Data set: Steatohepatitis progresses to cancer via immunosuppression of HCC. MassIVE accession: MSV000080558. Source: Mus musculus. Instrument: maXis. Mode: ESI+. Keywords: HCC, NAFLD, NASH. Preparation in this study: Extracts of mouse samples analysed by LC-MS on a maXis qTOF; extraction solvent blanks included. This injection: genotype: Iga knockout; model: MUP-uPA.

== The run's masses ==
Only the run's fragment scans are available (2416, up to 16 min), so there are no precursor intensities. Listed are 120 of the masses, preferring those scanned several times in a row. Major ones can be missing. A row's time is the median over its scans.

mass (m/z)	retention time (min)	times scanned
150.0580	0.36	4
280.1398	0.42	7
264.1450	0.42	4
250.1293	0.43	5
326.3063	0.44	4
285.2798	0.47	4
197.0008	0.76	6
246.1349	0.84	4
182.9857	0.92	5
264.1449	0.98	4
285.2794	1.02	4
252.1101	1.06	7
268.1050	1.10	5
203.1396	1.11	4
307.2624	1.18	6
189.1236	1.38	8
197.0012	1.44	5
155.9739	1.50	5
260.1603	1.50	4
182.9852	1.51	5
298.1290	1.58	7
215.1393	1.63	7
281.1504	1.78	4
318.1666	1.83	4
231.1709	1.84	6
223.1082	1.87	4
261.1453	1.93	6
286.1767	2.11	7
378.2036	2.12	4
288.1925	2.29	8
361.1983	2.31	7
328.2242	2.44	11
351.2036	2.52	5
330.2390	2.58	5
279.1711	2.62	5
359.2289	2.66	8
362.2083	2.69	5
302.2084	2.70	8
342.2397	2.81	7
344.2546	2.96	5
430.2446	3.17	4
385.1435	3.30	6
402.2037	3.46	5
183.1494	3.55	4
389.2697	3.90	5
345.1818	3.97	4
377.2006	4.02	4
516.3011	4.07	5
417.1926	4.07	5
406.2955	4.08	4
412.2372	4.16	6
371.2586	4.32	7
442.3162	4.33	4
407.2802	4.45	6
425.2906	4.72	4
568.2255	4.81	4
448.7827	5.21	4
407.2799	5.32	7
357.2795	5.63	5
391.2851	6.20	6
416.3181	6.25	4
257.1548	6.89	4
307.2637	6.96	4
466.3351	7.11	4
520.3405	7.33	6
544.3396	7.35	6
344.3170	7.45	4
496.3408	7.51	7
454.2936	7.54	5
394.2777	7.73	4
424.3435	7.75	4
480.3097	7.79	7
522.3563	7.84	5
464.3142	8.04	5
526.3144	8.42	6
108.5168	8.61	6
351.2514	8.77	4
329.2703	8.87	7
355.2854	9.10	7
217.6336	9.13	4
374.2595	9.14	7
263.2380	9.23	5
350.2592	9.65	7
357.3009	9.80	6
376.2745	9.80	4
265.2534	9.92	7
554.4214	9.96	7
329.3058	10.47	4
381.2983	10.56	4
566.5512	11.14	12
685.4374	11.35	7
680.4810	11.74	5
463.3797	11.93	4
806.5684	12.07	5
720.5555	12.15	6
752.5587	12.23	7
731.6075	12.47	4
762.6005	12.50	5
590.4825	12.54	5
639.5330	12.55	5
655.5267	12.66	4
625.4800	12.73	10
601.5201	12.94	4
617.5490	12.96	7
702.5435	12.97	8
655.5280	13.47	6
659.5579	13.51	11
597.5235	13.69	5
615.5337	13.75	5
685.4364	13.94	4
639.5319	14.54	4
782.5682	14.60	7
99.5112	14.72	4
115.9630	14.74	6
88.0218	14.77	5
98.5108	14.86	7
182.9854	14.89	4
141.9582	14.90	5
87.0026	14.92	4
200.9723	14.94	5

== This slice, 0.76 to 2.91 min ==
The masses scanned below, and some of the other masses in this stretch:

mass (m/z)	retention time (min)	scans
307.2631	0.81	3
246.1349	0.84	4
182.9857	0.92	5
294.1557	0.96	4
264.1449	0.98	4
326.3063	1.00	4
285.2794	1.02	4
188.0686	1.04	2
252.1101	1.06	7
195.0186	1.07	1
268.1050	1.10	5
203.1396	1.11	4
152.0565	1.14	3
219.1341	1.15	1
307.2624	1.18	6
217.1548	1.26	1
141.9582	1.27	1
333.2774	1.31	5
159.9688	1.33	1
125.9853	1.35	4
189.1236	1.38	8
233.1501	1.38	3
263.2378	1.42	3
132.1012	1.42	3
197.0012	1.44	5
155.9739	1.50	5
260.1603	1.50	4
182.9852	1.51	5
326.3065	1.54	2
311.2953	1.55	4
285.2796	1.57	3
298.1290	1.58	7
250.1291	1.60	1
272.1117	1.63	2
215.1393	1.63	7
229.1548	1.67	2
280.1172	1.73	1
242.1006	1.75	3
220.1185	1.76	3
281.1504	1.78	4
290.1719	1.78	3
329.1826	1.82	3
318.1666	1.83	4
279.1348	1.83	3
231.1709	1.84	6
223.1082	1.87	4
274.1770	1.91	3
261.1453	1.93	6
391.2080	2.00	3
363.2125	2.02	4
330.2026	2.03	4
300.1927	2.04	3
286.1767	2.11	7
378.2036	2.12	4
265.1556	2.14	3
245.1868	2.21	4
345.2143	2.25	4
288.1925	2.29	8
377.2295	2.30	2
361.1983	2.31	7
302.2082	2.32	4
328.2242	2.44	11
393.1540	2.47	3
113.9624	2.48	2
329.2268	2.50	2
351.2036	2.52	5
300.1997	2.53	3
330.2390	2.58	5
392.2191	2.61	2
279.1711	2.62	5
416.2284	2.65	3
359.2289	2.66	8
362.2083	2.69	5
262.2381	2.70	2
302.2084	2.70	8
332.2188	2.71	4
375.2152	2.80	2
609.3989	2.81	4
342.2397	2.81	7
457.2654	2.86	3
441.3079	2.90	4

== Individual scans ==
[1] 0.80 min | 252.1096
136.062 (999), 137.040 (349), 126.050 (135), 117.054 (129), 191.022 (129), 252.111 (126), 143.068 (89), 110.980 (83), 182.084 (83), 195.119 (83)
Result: C10H14N5O3+; most likely C10H13N5O3 as [M+H]+. No structure assigned. A better scan would help confirm this.
Annotated peaks:
- 117.054: C5H9O3+ (C5H5N5 lost)
- 136.062: C5H6N5+ (C5H8O3 lost)
- 252.111: C10H14N5O3+ (precursor)
Candidates for C10H13N5O3 [M+H]+, with the chance of each:
- cordycepin, Nc1ncnc2c1ncn2C1OC(CO)CC1O, p=0.32
- Oxetanocin A, Nc1ncnc2c1ncn2C1OC(CO)C1CO, p=0.04
- 5'-deoxyadenosine, CC1OC(n2cnc3c(N)ncnc32)C(O)C1O, p=0.03
- not listed, p=0.61

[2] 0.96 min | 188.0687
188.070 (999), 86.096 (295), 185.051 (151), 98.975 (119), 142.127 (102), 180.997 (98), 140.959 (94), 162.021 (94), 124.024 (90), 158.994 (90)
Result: Unassigned.

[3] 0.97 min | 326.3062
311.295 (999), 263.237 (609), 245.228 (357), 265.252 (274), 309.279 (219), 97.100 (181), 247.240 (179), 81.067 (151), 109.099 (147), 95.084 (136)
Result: Ion formula C20H40NO2+; adduct and structure open.

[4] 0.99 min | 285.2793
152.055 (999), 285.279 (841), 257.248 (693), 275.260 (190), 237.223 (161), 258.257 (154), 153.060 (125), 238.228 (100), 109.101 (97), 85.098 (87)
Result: Ion formula probably C18H37O2+. A better scan would help confirm this.

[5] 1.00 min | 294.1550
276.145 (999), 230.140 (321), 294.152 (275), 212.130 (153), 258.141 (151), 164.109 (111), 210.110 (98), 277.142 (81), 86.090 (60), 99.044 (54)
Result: Ion formula probably C12H24NO7+.
Annotated peaks:
- 99.044: C5H7O2+ (C7H17NO5 lost)
- 230.140: C11H20NO4+ (CH2O2 + H2O lost)
- 276.145: C12H22NO6+ (H2O lost)
- 294.152: C12H24NO7+ (precursor)

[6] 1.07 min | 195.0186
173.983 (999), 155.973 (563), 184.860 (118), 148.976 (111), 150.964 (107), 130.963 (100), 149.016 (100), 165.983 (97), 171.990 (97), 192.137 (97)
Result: Reads as inorganic or metal-containing ion.

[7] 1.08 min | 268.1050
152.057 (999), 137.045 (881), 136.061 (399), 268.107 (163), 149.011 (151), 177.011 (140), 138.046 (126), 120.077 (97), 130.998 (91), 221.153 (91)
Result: C10H14N5O4+; most likely C10H13N5O4 as [M+H]+. No structure assigned. Class: Purine nucleosides.
Annotated peaks:
- 120.077: C3H10N3O2+ (C7H4N2O2 lost)
- 136.061: C5H6N5+ (C5H8O4 lost)
- 137.045: C5H5N4O+ (C5H9NO3 lost)
- 268.107: C10H14N5O4+ (precursor)
Candidates for C10H13N5O4 [M+H]+, with the chance of each:
- Nc1nc(=O)c2ncn(C3OC(CO)CC3O)c2[nH]1, p=0.10
- 5'-Deoxyguanosine, CC1OC(n2cnc3c(=O)[nH]c(N)nc32)C(O)C1O, p=0.07
- Oxetanocin G, N=c1nc(O)c2ncn(C3OC(CO)C3CO)c2[nH]1, p=0.05
- not listed, p=0.78

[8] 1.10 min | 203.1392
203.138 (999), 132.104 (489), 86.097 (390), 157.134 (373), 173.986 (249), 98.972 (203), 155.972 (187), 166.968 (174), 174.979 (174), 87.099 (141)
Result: C9H19N2O3+; most likely C9H18N2O3 as [M+H]+. No structure assigned. Some main peaks are unassigned, so the spectrum may be mixed.

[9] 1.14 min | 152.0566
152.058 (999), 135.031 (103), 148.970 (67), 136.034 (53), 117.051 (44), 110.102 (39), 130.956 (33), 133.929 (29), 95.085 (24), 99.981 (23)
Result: Precursor loses NH3 to 135.031.

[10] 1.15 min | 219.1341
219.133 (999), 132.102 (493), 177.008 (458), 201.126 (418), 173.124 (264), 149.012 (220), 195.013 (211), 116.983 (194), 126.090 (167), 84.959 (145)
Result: C9H19N2O4+; most likely C9H18N2O4 as [M+H]+. No structure assigned. Some main peaks are unassigned, so the spectrum may be mixed.

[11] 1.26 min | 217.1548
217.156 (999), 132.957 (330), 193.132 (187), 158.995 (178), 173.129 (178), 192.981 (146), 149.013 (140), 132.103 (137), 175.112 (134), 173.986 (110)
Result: Ion formula C10H21N2O3+; adduct and structure open. A better scan would help confirm this.

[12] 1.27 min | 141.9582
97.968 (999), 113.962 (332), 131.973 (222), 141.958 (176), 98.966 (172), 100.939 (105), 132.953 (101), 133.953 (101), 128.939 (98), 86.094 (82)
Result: Reads as inorganic or metal-containing ion.

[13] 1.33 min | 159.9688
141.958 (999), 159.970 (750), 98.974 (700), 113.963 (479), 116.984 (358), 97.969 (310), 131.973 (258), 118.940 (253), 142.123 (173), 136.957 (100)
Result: Reads as inorganic or metal-containing ion. A better scan would help confirm this.

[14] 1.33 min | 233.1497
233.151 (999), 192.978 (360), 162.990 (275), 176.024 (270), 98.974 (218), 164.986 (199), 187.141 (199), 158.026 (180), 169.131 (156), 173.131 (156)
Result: Ion formula probably C10H21N2O4+. A better scan would help confirm this. Some main peaks are unassigned, so the spectrum may be mixed.

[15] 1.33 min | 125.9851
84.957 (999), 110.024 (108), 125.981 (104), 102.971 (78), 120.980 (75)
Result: Reads as inorganic or metal-containing ion.

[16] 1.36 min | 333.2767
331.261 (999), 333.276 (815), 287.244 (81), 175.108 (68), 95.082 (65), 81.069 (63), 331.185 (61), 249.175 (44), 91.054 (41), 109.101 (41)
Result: Ion formula probably C20H38NaO2+.

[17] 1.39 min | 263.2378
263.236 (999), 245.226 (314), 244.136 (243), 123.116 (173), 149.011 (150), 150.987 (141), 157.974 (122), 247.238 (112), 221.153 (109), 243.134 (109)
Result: Ion formula probably C18H31O+.

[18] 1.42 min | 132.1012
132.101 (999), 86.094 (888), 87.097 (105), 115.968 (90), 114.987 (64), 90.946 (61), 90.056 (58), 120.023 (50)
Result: Ion formula probably C6H14NO2+. A better scan would help confirm this.

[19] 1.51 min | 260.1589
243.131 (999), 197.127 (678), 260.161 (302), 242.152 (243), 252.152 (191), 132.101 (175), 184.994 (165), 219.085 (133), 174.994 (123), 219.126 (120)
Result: Ion formula C11H22N3O4+; adduct and structure open. A better scan would help confirm this.

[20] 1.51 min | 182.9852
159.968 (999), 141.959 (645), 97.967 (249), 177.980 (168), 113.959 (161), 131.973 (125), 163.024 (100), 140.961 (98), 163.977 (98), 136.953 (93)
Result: Reads as inorganic or metal-containing ion.

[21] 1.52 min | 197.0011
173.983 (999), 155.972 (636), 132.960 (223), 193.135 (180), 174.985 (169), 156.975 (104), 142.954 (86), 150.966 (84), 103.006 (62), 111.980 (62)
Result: Reads as inorganic or metal-containing ion.

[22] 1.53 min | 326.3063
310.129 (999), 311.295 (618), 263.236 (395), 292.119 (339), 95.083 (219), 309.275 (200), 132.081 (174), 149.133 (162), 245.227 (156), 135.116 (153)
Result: Ion formula probably C20H40NO2+. A better scan would help confirm this. Some main peaks are unassigned, so the spectrum may be mixed.

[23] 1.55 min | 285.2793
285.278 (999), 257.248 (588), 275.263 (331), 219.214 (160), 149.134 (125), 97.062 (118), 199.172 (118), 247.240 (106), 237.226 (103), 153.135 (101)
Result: [M+H]+ of C18H36O2; a weak lead is ethyl hexadecanoate, CCCCCCCCCCCCCCCC(=O)OCC or something close to it.

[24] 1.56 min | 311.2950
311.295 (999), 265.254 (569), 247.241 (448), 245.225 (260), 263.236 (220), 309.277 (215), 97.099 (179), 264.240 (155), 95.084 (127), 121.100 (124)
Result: Likely the lipid FA 18:1 ethyl ester (C20H38O2, [M+H]+). A better scan would help confirm this.
Annotated peaks:
- 121.100: C9H13+
- 245.225: C18H29+
- 247.241: C18H31+
- 263.236: C18H31O+
- 265.254: C18H33O+ (C2H6O lost)
- 311.295: C20H39O2+ (precursor)

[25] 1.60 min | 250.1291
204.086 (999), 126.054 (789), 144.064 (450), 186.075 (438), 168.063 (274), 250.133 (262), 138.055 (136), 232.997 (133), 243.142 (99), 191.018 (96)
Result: Tentatively CCOC1OC(CO)C(O)C(O)C1NC(C)=O (C10H19NO6, [M+H]+). Class: Organooxygen compounds.
Annotated peaks:
- 126.054: C6H8NO2+
- 138.055: C7H8NO2+
- 144.064: C6H10NO3+ (C4H10O3 lost)
- 186.075: C8H12NO4+
- 204.086: C8H14NO5+ (C2H6O lost)
Candidates for C10H19NO6 [M+H]+, with the chance of each:
- CCOC1OC(CO)C(O)C(O)C1NC(C)=O, p=0.59
- not listed, p=0.41

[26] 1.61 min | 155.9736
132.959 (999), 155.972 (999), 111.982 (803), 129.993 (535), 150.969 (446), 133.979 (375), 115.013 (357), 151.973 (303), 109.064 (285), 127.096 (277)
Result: Reads as inorganic or metal-containing ion. A better scan would help confirm this.

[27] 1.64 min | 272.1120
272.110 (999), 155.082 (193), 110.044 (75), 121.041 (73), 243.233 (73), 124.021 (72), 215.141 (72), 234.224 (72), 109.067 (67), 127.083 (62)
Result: Elutes with scan 25, and together they fit one molecule, C10H19NO6, as [M+H]+ there and [M+Na]+ here. The ion is then C10H19NNaO6+.

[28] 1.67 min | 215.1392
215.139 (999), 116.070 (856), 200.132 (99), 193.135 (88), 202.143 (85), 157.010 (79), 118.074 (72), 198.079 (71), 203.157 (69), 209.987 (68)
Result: Ion formula probably C10H19N2O3+.
Annotated peaks:
- 116.070: C5H10NO2+ (C5H9NO lost)
- 215.139: C10H19N2O3+ (precursor)

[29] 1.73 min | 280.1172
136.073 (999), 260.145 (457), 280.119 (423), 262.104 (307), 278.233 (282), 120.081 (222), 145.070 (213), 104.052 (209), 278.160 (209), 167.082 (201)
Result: Ion formula probably C14H18NO5+. A better scan would help confirm this. Some main peaks are unassigned, so the spectrum may be mixed.

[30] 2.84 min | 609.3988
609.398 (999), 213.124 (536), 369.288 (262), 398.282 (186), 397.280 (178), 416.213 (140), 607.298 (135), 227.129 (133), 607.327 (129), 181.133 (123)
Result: C30H53N6O7+; most likely C30H52N6O7 as [M+H]+. No structure assigned. A better scan would help confirm this.
Annotated peaks:
- 181.133: C10H17N2O+
- 213.124: C10H17N2O3+
- 227.129: C13H15N4+
- 397.280: C20H37N4O4+
- 416.213: C17H30N5O7+ (C13H23N lost)
- 609.398: C30H53N6O7+ (precursor)

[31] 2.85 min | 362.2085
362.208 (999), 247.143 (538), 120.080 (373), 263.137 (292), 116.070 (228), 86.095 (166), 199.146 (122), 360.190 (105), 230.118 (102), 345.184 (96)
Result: C19H28N3O4+; most likely C19H27N3O4 as [M+H]+. No structure assigned.
Annotated peaks:
- 86.095: C5H12N+
- 116.070: C5H10NO2+
- 120.080: C8H10N+
- 230.118: C14H16NO2+ (C5H12N2O2 lost)
- 247.143: C14H19N2O2+ (C5H9NO2 lost)
- 263.137: C14H19N2O3+ (C5H9NO lost)
- 362.208: C19H28N3O4+ (precursor)
Candidates for C19H27N3O4 [M+H]+, with the chance of each:
- Val-Phe-Pro, CC(C)C(N)C(=O)NC(Cc1ccccc1)C(=O)N1CCCC1C(=O)O, p=0.21
- Phe-Val-Pro, CC(C)C(NC(=O)C(N)Cc1ccccc1)C(=O)N1CCCC1C(=O)O, p=0.14
- CCCC(N)C(=O)NC(Cc1ccccc1)C(=O)N1CCCC1C(=O)O (in silico), p=0.08
- not listed, p=0.57

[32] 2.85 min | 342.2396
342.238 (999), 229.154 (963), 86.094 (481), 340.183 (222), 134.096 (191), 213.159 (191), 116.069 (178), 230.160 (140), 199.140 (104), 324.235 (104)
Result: C17H32N3O4+; most likely C17H31N3O4 as [M+H]+. No structure assigned. Class: Carboxylic acids and derivatives.
Annotated peaks:
- 134.096: C9H12N+
- 213.159: C11H21N2O2+ (C6H11NO2 lost)
- 229.154: C11H21N2O3+ (C6H11NO lost)
- 342.238: C17H32N3O4+ (precursor)
Candidates for C17H31N3O4 [M+H]+, with the chance of each:
- Ile-Ile-Pro, CCC(C)C(N)C(=O)NC(C(=O)N1CCCC1C(=O)O)C(C)CC, p=0.14
- diprotin A, CCC(C)C(N)C(=O)N1CCCC1C(=O)NC(C(=O)O)C(C)CC, p=0.08
- Ile-Leu-Pro, CCC(C)C(N)C(=O)NC(CC(C)C)C(=O)N1CCCC1C(=O)O, p=0.07
- Leu-Ile-Pro, CCC(C)C(NC(=O)C(N)CC(C)C)C(=O)N1CCCC1C(=O)O, p=0.06
- Leu-Leu-Pro, CC(C)CC(N)C(=O)NC(CC(C)C)C(=O)N1CCCC1C(=O)O, p=0.06
- not listed, p=0.59

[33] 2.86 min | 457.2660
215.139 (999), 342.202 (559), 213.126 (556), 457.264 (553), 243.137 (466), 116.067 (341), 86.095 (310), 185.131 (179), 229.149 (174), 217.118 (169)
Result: Ion formula probably C21H37N4O7+.
Annotated peaks:
- 185.131: C14H17+
- 213.126: C15H17O+
- 215.139: C10H19N2O3+
- 217.118: C9H17N2O4+
- 243.137: C16H19O2+
- 342.202: C16H28N3O5+ (C5H9NO2 lost)
- 457.264: C21H37N4O7+ (precursor)

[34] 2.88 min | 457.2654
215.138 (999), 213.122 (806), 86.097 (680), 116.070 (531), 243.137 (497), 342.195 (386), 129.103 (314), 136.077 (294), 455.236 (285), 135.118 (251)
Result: Ion formula probably C21H37N4O7+. A better scan would help confirm this.
Annotated peaks:
- 86.097: C5H12N+
- 116.070: C5H10NO2+
- 129.103: C6H13N2O+
- 135.118: C10H15+
- 213.122: C10H17N2O3+
- 215.138: C10H19N2O3+
- 243.137: C16H19O2+

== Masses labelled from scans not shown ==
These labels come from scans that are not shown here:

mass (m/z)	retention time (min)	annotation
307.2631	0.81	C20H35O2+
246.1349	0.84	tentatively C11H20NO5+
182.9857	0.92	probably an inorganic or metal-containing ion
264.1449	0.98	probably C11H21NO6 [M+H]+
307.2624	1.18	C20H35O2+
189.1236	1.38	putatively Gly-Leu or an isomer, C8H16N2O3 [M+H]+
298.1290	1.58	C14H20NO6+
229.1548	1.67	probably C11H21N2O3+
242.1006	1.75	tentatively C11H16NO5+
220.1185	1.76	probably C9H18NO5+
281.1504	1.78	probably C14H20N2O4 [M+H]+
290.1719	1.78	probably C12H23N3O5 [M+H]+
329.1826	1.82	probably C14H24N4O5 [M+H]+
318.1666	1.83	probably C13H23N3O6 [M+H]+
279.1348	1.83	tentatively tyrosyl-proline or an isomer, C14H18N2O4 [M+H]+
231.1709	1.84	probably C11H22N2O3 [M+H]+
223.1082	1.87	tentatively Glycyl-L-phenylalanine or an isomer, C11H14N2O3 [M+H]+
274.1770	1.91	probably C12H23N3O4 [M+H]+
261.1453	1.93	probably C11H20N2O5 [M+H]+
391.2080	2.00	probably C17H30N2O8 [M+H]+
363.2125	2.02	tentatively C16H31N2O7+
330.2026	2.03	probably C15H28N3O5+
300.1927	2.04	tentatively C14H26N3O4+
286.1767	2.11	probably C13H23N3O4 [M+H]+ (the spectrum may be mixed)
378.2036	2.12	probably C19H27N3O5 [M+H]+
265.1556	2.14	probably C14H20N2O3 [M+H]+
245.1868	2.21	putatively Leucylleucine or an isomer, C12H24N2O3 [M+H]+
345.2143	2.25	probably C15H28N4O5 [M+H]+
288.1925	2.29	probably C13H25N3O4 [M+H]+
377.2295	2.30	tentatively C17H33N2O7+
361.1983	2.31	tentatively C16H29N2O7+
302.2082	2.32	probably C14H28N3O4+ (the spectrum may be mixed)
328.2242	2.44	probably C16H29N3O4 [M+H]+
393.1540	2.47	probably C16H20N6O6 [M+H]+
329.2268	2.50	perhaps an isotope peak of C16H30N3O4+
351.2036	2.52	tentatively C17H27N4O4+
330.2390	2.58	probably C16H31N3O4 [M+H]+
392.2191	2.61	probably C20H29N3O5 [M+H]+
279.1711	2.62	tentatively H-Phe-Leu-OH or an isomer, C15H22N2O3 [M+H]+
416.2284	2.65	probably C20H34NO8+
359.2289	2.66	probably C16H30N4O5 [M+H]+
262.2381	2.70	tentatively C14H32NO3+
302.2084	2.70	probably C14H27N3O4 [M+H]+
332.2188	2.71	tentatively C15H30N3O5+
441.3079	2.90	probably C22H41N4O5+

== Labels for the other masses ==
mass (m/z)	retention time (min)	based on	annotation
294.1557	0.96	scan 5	tentatively C12H24NO7+
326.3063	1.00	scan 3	probably C20H40NO2+
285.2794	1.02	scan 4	tentatively C18H37O2+
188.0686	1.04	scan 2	no label
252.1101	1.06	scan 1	probably C10H13N5O3 [M+H]+
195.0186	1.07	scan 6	probably an inorganic or metal-containing ion
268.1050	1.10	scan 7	probably C10H13N5O4 [M+H]+
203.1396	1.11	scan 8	probably C9H18N2O3 [M+H]+ (the spectrum may be mixed)
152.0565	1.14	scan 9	no label
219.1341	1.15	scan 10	probably C9H18N2O4 [M+H]+ (the spectrum may be mixed)
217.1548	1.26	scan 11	probably C10H21N2O3+
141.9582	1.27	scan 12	probably an inorganic or metal-containing ion
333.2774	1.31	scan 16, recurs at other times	tentatively C20H38NaO2+ (perhaps background, or a peak's tail)
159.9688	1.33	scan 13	probably an inorganic or metal-containing ion
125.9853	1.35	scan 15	probably an inorganic or metal-containing ion
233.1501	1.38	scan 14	tentatively C10H21N2O4+ (the spectrum may be mixed)
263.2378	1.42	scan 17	tentatively C18H31O+
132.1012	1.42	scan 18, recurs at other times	tentatively C6H14NO2+ (perhaps background, or a peak's tail)
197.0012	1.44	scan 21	probably an inorganic or metal-containing ion
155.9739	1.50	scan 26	probably an inorganic or metal-containing ion
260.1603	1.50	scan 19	probably C11H22N3O4+
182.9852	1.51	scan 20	probably an inorganic or metal-containing ion
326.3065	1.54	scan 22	tentatively C20H40NO2+ (the spectrum may be mixed)
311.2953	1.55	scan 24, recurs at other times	likely FA 18:1 ethyl ester, C20H38O2 [M+H]+ (perhaps background, or a peak's tail)
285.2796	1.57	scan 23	tentatively ethyl hexadecanoate or an isomer, C18H36O2 [M+H]+
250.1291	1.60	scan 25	tentatively CCOC1OC(CO)C(O)C(O)C1NC(C)=O, C10H19NO6 [M+H]+
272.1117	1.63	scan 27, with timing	probably [M+Na]+ of the molecule that gives 250.1291 (tentatively CCOC1OC(CO)C(O)C(O)C1NC(C)=O)
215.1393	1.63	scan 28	tentatively C10H19N2O3+
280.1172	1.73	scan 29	tentatively C14H18NO5+ (the spectrum may be mixed)
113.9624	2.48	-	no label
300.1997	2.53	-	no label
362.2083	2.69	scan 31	probably C19H27N3O4 [M+H]+
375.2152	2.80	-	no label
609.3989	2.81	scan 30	probably C30H52N6O7 [M+H]+
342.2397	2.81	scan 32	probably C17H31N3O4 [M+H]+
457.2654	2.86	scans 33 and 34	tentatively C21H37N4O7+

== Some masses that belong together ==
- At 1.60 min, 2 masses probably come from one molecule, tentatively CCOC1OC(CO)C(O)C(O)C1NC(C)=O (C10H19NO6): 250.1291 [M+H]+ and 272.1117 [M+Na]+.